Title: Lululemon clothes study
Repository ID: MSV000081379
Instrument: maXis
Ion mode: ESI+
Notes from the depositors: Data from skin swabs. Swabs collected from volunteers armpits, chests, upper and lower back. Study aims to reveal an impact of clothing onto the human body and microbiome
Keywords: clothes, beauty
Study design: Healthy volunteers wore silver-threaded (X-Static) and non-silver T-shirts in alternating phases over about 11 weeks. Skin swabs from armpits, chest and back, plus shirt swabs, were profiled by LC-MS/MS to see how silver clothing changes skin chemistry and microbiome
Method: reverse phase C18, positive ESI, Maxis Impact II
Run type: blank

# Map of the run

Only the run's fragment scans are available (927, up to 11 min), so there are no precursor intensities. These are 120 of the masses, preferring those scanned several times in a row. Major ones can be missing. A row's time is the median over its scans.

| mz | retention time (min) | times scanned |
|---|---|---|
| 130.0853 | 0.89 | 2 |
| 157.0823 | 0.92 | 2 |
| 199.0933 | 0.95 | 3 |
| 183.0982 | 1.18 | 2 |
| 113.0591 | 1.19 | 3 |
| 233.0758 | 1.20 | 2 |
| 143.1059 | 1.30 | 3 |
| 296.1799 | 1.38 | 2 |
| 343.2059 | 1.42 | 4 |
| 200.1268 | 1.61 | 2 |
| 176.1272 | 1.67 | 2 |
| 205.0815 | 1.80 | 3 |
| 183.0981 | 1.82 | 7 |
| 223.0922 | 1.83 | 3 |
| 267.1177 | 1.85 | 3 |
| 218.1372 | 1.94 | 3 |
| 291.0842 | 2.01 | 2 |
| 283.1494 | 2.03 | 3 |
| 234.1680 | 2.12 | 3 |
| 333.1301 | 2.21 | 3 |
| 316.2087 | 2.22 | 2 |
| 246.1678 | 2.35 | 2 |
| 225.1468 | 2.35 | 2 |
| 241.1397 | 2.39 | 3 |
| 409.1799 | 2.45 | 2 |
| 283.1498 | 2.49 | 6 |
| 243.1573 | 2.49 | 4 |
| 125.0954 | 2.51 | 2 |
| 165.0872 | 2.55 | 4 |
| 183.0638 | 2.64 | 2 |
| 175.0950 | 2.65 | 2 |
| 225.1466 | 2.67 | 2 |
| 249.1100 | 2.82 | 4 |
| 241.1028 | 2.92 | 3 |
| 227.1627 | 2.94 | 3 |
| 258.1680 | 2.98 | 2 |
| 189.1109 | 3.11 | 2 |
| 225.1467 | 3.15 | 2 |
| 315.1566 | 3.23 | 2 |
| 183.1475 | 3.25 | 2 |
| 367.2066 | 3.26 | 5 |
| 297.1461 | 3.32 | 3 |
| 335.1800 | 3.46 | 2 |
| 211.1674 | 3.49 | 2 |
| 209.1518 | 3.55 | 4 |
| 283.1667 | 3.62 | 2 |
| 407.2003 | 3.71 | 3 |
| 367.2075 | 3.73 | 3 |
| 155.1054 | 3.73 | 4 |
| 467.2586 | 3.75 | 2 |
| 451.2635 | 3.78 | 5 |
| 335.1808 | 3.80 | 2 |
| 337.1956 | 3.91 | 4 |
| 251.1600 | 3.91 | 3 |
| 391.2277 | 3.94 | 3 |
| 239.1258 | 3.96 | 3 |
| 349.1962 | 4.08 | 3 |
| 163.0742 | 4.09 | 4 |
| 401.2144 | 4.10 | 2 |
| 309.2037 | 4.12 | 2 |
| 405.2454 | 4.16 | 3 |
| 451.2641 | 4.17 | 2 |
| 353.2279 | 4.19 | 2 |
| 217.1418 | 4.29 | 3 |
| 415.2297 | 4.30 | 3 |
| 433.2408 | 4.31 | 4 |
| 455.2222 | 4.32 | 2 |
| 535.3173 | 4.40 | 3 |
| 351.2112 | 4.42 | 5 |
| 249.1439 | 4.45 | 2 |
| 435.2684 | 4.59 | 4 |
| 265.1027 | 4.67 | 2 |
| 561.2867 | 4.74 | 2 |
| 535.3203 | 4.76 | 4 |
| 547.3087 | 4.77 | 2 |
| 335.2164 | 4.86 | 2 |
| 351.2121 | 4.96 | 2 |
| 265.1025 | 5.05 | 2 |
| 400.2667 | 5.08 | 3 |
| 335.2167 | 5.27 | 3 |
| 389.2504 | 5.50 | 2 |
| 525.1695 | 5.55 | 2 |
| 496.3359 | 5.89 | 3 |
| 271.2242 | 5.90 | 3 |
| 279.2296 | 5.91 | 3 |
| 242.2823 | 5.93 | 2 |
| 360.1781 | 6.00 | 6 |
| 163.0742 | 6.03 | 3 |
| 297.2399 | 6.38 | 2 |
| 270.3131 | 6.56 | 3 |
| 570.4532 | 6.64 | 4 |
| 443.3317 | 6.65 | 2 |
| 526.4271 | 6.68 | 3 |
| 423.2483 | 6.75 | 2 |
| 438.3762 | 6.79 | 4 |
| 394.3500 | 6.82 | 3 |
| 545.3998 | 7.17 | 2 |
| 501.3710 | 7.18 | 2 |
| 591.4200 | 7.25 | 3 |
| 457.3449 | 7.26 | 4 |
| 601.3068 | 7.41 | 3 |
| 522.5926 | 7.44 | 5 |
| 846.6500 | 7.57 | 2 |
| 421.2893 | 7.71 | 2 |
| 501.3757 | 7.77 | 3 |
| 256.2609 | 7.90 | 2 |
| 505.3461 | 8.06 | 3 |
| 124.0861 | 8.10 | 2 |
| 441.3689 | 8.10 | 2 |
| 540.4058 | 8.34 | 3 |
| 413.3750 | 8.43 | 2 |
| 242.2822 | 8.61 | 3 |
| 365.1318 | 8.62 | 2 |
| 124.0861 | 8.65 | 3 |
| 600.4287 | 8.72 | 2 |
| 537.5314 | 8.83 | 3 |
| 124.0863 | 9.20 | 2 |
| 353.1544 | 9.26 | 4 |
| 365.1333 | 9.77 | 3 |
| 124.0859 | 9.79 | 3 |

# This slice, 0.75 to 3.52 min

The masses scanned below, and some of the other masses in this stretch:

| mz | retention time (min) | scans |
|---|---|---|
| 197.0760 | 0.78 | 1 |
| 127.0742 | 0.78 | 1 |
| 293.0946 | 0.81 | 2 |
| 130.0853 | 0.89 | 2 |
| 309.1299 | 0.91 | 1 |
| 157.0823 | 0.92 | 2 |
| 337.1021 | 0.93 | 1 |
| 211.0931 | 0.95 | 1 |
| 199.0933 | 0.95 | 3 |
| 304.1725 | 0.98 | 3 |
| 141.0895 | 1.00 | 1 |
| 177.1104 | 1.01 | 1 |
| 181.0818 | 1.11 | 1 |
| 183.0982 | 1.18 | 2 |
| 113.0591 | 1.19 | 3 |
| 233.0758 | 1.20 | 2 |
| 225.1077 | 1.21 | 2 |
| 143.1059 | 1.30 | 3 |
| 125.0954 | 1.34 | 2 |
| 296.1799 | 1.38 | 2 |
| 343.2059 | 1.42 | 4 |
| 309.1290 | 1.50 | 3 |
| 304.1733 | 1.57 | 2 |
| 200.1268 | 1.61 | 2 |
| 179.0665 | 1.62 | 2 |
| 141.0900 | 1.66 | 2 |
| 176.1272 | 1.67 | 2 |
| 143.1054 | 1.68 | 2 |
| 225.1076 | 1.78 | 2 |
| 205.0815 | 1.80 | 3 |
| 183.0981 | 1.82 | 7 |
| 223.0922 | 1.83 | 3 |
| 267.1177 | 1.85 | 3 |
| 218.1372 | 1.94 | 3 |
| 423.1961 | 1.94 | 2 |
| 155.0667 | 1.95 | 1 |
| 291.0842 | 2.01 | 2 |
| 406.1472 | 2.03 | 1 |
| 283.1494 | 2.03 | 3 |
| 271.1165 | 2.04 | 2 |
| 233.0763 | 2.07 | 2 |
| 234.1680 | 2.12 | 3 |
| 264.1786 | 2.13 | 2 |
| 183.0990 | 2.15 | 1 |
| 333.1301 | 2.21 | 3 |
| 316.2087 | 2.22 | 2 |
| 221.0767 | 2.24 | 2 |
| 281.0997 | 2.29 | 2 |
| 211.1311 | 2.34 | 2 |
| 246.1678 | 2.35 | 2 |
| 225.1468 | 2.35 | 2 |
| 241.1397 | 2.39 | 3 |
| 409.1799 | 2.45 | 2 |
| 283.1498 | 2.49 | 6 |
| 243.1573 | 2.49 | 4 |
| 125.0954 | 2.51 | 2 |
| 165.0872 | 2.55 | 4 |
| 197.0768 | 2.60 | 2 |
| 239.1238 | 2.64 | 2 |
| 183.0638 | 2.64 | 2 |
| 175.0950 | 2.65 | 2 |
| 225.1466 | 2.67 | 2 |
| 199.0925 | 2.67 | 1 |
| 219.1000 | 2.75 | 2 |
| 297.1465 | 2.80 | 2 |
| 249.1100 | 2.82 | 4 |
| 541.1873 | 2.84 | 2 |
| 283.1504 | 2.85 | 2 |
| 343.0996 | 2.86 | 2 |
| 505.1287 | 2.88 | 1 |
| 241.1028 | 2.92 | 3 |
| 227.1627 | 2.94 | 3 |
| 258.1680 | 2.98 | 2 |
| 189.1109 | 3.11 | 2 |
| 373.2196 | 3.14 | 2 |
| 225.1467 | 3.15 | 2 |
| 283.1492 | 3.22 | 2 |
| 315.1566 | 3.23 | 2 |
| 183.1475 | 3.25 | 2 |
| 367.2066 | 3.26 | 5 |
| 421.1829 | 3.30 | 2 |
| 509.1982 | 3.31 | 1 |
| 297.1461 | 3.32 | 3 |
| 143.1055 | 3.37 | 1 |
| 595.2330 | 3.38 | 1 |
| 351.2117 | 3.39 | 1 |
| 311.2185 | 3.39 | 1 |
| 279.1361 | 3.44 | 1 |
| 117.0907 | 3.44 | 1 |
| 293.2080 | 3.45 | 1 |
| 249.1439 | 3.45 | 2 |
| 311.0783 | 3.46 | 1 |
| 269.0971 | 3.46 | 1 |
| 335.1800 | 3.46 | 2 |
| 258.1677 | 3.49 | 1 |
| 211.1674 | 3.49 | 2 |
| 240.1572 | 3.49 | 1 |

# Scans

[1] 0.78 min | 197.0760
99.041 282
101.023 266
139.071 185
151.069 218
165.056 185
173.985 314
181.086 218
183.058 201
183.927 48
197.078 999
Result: Ion formula probably C8H14NaO4+. A better scan would help confirm this.

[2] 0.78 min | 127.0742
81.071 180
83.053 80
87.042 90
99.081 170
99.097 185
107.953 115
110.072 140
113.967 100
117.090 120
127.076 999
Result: Ion formula C7H11O2+; adduct and structure open. A better scan would help confirm this.

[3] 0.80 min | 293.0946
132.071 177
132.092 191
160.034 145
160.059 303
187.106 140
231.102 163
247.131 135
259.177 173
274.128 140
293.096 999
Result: Ion formula C10H17N2O8+; adduct and structure open. A better scan would help confirm this.

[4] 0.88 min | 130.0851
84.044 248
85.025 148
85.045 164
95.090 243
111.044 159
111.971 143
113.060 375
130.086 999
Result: Ion formula C6H12NO2+; adduct and structure open. A better scan would help confirm this.

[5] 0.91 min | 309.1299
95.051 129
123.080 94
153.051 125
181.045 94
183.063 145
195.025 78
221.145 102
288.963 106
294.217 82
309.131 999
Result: Ion formula probably C14H22NaO6+. Another ion of the same compound would help confirm this.

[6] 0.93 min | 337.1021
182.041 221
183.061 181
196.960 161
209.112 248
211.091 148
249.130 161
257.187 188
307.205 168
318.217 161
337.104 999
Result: Ion formula probably C18H18NaO5+. Another ion of the same compound would help confirm this.

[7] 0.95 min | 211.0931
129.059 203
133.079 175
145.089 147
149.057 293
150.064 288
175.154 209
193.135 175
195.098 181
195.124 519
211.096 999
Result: Ion formula probably C9H16NaO4+. Another ion of the same compound would help confirm this.

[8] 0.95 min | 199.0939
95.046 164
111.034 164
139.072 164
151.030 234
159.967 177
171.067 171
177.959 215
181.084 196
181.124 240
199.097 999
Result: Ion formula probably C10H15O4+. A better scan would help confirm this.

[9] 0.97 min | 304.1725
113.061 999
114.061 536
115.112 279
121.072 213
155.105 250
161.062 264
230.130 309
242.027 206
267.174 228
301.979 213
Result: Ion formula probably C14H26NO6+. A better scan would help confirm this.

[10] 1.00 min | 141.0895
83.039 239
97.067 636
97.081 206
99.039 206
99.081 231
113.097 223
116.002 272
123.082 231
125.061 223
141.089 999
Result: No formula scored well. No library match.

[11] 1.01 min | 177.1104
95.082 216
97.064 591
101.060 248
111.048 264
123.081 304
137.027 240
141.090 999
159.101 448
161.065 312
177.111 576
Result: Ion C8H17O4+, likely [M+H]+ of C8H16O4; structure open. A better scan would help confirm this. (p = 0.89).
Annotated peaks: 177.111 precursor | 159.101 C8H15O3+ (loss of H2O) | 141.090 C8H13O2+ (loss of 2 H2O) | 123.081 C8H11O+ (loss of 3 H2O) | 101.060 C5H9O2+ (loss of C3H8O2) | 97.064 C6H9O+

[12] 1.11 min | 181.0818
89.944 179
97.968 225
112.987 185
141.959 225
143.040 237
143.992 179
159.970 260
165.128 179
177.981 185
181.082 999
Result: Ion formula probably C8H14NaO3+. Another ion of the same compound would help confirm this. Much of the strong signal is not assigned to this ion.

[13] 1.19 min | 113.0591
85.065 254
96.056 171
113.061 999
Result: Ion C6H9O2+, likely [M+H]+ of C6H8O2; structure open. (p = 0.78).
Annotated peaks: 113.061 precursor | 85.065 C5H9O+ (loss of CO)

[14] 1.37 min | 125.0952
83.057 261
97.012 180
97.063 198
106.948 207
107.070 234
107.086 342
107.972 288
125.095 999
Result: Ion formula probably C8H13O+.

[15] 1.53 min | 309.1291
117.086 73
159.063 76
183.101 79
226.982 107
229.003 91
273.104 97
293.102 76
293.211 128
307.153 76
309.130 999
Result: Ion formula probably C14H22NaO6+. Another ion of the same compound would help confirm this.

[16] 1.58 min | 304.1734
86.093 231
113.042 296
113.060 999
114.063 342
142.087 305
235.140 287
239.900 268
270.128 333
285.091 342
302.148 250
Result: Ion formula probably C14H26NO6+. A better scan would help confirm this. Much of the strong signal is not assigned to this ion.

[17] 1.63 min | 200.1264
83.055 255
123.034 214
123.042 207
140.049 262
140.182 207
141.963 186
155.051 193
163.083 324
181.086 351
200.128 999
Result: Ion formula probably C10H18NO3+. Another ion of the same compound would help confirm this. Much of the strong signal is not assigned to this ion.

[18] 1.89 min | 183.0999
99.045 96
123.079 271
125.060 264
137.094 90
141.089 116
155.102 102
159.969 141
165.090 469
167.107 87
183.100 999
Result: Ion formula probably C10H15O3+. (p = 0.68).
Annotated peaks: 183.100 precursor | 165.090 C10H13O2+ (loss of H2O) | 137.094 C9H13O+ (loss of CH2O2) | 125.060 C7H9O2+ (loss of C3H6O) | 123.079 C8H11O+ (loss of C2H4O2) | 99.045 C5H7O2+ (loss of C5H8O)

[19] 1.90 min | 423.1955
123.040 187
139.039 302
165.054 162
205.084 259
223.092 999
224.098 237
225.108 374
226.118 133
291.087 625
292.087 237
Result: Ion formula probably C20H32NaO8+. A better scan would help confirm this. (p = 0.84).
Annotated peaks: 291.087 C13H16NaO6+ (loss of C7H16O2) | 225.108 C10H18NaO4+ (loss of C10H14O4) | 223.092 C10H16NaO4+ | 139.039 C7H7O3+ | 123.040 C5H8NaO2+

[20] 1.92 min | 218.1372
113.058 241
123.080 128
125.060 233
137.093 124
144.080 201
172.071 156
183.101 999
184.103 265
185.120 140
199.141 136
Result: Ion formula probably C10H20NO4+. (p = 0.83).
Annotated peaks: 183.101 C10H15O3+ (loss of H2O + NH3) | 125.060 C7H9O2+ | 123.080 C8H11O+ | 113.058 C6H9O2+ (loss of C4H11NO2)

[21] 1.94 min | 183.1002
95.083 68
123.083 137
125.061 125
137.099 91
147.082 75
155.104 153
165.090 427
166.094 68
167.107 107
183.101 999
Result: Ion C10H15O3+, likely [M+H]+ of C10H14O3; structure open. A better scan would help confirm this. (p = 0.89).
Annotated peaks: 183.101 precursor | 165.090 C10H13O2+ (loss of H2O) | 147.082 C10H11O+ (loss of 2 H2O) | 125.061 C7H9O2+ (loss of C3H6O)

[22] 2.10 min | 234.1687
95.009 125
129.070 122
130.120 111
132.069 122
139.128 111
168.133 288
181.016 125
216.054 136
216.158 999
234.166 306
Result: Ion formula probably C11H24NO4+.

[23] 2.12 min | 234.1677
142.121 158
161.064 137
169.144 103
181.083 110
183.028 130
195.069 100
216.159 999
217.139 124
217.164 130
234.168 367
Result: Losses from the precursor: H2O to 216.159. Candidate ion formulas, none certain: C11H24NO4+ 0.67. Top candidate: [M+H]+ of C11H23NO4. Assuming C11H24NO4+: assigned product ions: 216.159 C11H22NO3+, 142.121 C8H16NO+. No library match.

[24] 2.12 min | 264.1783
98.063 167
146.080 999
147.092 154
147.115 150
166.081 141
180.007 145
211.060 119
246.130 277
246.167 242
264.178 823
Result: Losses from the precursor: H2O to 246.167. Low-mass fragments fit 146.080 C6H12NO3+. Candidate ion formulas, none certain: C12H26NO5+ 0.37. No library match.

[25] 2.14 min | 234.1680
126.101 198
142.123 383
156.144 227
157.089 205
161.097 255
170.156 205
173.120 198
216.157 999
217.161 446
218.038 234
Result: Losses from the precursor: H2O to 216.157. No formula scored well. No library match.

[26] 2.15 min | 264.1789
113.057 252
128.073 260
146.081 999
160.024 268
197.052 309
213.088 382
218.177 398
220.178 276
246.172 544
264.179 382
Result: Candidate ion formulas, none certain: C12H26NO5+ 0.50. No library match.

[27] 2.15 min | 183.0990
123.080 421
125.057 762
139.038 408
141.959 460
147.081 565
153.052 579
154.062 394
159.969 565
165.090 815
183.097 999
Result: Ion formula probably C6H11N6O+. A better scan would help confirm this.

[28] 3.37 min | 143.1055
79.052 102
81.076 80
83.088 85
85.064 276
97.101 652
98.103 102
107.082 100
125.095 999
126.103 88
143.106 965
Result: Ion C8H15O2+, likely [M+H]+ of C8H14O2; structure open. A better scan would help confirm this. (p = 0.89).
Structure candidates for C8H14O2 [M+H]+, most likely first: gamma-Octanolactone, CCCCC1CCC(=O)O1: 8% | 3,6-Octanedione, CCC(=O)CCC(=O)CC: 3% | 6-methylheptane-2,5-dione, CC(=O)CCC(=O)C(C)C: 3% | 3-methylheptane-2,6-dione, CC(=O)CCC(C)C(C)=O: 3% | 2,5-Octanedione, CCCC(=O)CCC(C)=O: 3% | not listed: 80%
Annotated peaks: 143.106 precursor | 125.095 C8H13O+ (loss of H2O) | 97.101 C7H13+ (loss of CH2O2) | 85.064 C5H9O+ (loss of C3H6O)

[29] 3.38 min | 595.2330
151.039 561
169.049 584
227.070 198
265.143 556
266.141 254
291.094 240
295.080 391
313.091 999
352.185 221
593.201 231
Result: Ion formula probably C29H39O13+. A better scan would help confirm this. (p = 0.71).
Structure candidates for C29H38O13 [M+H]+, most likely first: COc1cc(C(=O)OCC2OC(OC3CC4(C)COC(C)(C3)C4(O)C=CC(C)=CC(=O)O)C(O)C(O)C2O)ccc1O: 12% | not listed: 88%
Annotated peaks: 313.091 C14H17O8+ | 295.080 C14H15O7+ | 291.094 C8H19O11+ | 265.143 C15H21O4+ | 227.070 C14H11O3+ | 169.049 C8H9O4+ | 151.039 C8H7O3+

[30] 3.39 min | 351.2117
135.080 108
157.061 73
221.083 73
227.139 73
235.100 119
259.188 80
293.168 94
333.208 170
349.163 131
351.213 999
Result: Ion formula probably C20H31O5+. A better scan would help confirm this.

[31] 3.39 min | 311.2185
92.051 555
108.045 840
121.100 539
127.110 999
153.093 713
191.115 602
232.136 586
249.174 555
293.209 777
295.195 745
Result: Ion formula probably C18H31O4+. A better scan would help confirm this. Much of the strong signal is not assigned to this ion.

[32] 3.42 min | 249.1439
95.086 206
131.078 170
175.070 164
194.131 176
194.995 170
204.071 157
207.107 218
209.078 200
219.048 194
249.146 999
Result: Ion formula probably C13H22NaO3+. Another ion of the same compound would help confirm this. Much of the strong signal is not assigned to this ion.

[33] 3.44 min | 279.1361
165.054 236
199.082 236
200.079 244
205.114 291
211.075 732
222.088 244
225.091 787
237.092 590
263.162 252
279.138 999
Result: Losses from the precursor: C5H8 to 211.075. No formula scored well. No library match.

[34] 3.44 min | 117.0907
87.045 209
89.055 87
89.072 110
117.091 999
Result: Ion C6H13O2+, likely [M+H]+ of C6H12O2; structure open. (p = 0.78).
Structure candidates for C6H12O2 [M+H]+, most likely first: Butyl acetate, CCCCOC(C)=O: 11% | 2,2-dimethylbutyric acid, CCC(C)(C)C(=O)O: 4% | 2-ethyl-2-methyl-1,3-dioxolane, CCC1(C)OCCO1: 3% | not listed: 82%
Annotated peaks: 117.091 precursor | 87.045 C4H7O2+ (loss of C2H6)

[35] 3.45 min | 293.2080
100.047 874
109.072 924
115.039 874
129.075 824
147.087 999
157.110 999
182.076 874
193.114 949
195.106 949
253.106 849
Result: Ion formula probably C18H29O3+. A better scan would help confirm this. Much of the strong signal is not assigned to this ion.

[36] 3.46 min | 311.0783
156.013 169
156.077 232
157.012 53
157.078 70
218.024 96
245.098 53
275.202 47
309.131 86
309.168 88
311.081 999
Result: [M+H]+ of C12H14N4O4S; best candidate, uncertain: Sulfadimethoxine, COc1cc(NS(=O)(=O)c2ccc(N)cc2)nc(OC)n1. (p = 0.58). Likely class: Benzene and substituted derivatives.
Structure candidates for C12H14N4O4S [M+H]+, most likely first: Sulfadimethoxine, COc1cc(NS(=O)(=O)c2ccc(N)cc2)nc(OC)n1: 58% | Sulfadoxine, COc1ncnc(NS(=O)(=O)c2ccc(N)cc2)c1OC: 16% | sulphamoprine, COc1cc(OC)nc(NS(=O)(=O)c2ccc(N)cc2)n1: 5% | not listed: 21%
Annotated peaks: 311.081 precursor | 218.024 C6H8N3O4S+ (loss of C6H7N) | 156.077 C6H10N3O2+ (loss of C6H5NO2S) | 156.013 C6H6NO2S+ (loss of C6H9N3O2)

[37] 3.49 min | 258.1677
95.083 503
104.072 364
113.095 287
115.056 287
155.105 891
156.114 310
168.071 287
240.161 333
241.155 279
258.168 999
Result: Ion formula probably C13H24NO4+. A better scan would help confirm this. Much of the strong signal is not assigned to this ion.

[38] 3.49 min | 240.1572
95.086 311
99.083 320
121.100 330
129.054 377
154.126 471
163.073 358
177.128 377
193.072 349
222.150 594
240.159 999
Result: Ion formula probably C13H22NO3+. Much of the strong signal is not assigned to this ion.

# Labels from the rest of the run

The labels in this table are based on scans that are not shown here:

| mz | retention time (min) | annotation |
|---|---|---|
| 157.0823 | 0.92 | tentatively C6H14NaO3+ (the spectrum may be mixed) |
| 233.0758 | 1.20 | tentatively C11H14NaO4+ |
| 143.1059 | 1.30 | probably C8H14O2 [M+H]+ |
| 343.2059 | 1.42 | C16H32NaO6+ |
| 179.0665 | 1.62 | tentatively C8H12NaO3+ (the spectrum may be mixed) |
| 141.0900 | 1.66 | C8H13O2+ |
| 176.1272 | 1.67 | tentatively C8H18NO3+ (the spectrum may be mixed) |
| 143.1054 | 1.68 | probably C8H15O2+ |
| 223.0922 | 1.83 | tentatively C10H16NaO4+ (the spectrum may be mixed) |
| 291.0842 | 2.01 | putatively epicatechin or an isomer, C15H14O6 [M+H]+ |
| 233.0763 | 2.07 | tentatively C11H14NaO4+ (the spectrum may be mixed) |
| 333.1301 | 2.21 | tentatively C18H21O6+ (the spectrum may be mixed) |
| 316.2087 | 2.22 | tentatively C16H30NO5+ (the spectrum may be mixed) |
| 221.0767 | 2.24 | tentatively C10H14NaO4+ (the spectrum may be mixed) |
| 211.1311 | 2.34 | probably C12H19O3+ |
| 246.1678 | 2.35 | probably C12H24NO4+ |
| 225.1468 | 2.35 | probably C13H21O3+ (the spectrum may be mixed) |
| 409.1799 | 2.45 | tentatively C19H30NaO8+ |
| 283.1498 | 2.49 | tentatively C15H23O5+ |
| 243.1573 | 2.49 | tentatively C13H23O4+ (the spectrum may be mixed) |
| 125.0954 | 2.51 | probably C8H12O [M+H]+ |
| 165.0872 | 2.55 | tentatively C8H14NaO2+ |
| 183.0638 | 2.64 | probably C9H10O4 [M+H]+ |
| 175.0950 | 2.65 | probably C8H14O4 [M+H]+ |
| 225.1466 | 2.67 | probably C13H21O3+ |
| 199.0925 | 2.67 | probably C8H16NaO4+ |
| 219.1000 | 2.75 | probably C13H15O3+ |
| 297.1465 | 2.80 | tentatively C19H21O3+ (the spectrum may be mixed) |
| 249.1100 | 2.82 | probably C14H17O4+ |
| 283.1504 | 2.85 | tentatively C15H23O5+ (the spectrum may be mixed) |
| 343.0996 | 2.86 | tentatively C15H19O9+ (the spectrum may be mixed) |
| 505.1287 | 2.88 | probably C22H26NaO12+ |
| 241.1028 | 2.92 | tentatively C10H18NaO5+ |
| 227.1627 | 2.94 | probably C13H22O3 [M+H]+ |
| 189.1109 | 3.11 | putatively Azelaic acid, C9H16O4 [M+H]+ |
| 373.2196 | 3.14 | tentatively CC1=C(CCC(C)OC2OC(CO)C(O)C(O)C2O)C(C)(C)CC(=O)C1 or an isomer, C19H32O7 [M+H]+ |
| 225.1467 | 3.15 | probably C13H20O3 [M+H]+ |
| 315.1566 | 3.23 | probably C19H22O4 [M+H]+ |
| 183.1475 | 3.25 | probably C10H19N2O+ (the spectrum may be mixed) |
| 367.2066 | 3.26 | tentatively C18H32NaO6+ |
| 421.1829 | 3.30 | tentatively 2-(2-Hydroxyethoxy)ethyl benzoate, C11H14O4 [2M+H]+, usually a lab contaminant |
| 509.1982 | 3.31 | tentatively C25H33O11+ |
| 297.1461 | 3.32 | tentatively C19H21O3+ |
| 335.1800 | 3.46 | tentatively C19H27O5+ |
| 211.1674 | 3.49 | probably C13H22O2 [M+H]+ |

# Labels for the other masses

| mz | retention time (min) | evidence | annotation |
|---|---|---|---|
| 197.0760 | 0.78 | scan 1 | tentatively C8H14NaO4+ |
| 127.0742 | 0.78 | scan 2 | probably C7H11O2+ |
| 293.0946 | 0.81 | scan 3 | probably C10H17N2O8+ |
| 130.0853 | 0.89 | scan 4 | probably C6H12NO2+ |
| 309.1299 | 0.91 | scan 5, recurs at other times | tentatively C14H22NaO6+ (perhaps background, or a peak's tail) |
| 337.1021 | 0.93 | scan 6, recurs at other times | tentatively C18H18NaO5+ (perhaps background, or a peak's tail) |
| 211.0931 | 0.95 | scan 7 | tentatively C9H16NaO4+ |
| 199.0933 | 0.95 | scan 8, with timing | tentatively C10H15O4+, though it may just be [M+Na]+ of the molecule that gives 177.1104 (C8H16O4) |
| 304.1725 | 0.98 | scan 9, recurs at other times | tentatively C14H26NO6+ (perhaps background, or a peak's tail) |
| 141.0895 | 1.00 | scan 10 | not assigned |
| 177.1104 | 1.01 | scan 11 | probably C8H16O4 [M+H]+ |
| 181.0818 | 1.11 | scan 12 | tentatively C8H14NaO3+ (the spectrum may be mixed) |
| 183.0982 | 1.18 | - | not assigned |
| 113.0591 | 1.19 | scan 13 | probably C6H8O2 [M+H]+ |
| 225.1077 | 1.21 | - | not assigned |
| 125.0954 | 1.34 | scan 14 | tentatively C8H13O+ |
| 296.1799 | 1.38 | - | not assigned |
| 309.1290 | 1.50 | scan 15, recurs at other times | tentatively C14H22NaO6+ (perhaps background, or a peak's tail) |
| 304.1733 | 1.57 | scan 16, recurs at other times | tentatively C14H26NO6+ (the spectrum may be mixed) (perhaps background, or a peak's tail) |
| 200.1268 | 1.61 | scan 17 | tentatively C10H18NO3+ (the spectrum may be mixed) |
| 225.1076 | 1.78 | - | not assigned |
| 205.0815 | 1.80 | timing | probably [M+Na]+ of the molecule that gives 183.0981 (C10H14O3) |
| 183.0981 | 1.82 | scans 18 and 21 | probably C10H14O3 [M+H]+ |
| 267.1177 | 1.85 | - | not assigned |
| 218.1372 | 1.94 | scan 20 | tentatively C10H20NO4+ |
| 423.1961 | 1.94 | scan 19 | tentatively C20H32NaO8+ |
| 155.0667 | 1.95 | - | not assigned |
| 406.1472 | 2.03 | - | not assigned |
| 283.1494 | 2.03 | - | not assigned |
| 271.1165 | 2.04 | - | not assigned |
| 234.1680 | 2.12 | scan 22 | tentatively C11H24NO4+ |
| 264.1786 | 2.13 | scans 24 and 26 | not assigned |
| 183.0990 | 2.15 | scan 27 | tentatively C6H11N6O+ |
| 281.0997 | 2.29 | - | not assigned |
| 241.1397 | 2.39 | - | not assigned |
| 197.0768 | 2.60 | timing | probably [M+Na]+ of the molecule that gives 175.0950 (C8H14O4) |
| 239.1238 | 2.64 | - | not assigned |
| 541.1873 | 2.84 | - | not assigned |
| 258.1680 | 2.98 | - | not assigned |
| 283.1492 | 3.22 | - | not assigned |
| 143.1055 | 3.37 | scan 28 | probably C8H14O2 [M+H]+ |
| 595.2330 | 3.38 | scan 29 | tentatively C29H39O13+ |
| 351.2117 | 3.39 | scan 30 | tentatively C20H31O5+ |
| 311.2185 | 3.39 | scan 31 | tentatively C18H31O4+ (the spectrum may be mixed) |
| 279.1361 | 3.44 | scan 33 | not assigned |
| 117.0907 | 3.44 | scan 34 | probably C6H12O2 [M+H]+ |
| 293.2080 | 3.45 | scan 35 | tentatively C18H29O3+ (the spectrum may be mixed) |
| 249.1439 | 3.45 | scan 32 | tentatively C13H22NaO3+ (the spectrum may be mixed) |
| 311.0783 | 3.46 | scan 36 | tentatively Sulfadimethoxine, C12H14N4O4S [M+H]+, often an added standard |
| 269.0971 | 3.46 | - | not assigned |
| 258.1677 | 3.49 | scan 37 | tentatively C13H24NO4+ (the spectrum may be mixed) |
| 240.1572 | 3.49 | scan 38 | tentatively C13H22NO3+ (the spectrum may be mixed) |

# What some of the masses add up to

- At 1.82 min, 2 masses probably come from one molecule, C10H14O3: 183.0981 [M+H]+ and 205.0815 [M+Na]+.
- At 2.65 min, 2 masses probably come from one molecule, C8H14O4: 175.0950 [M+H]+ and 197.0768 [M+Na]+.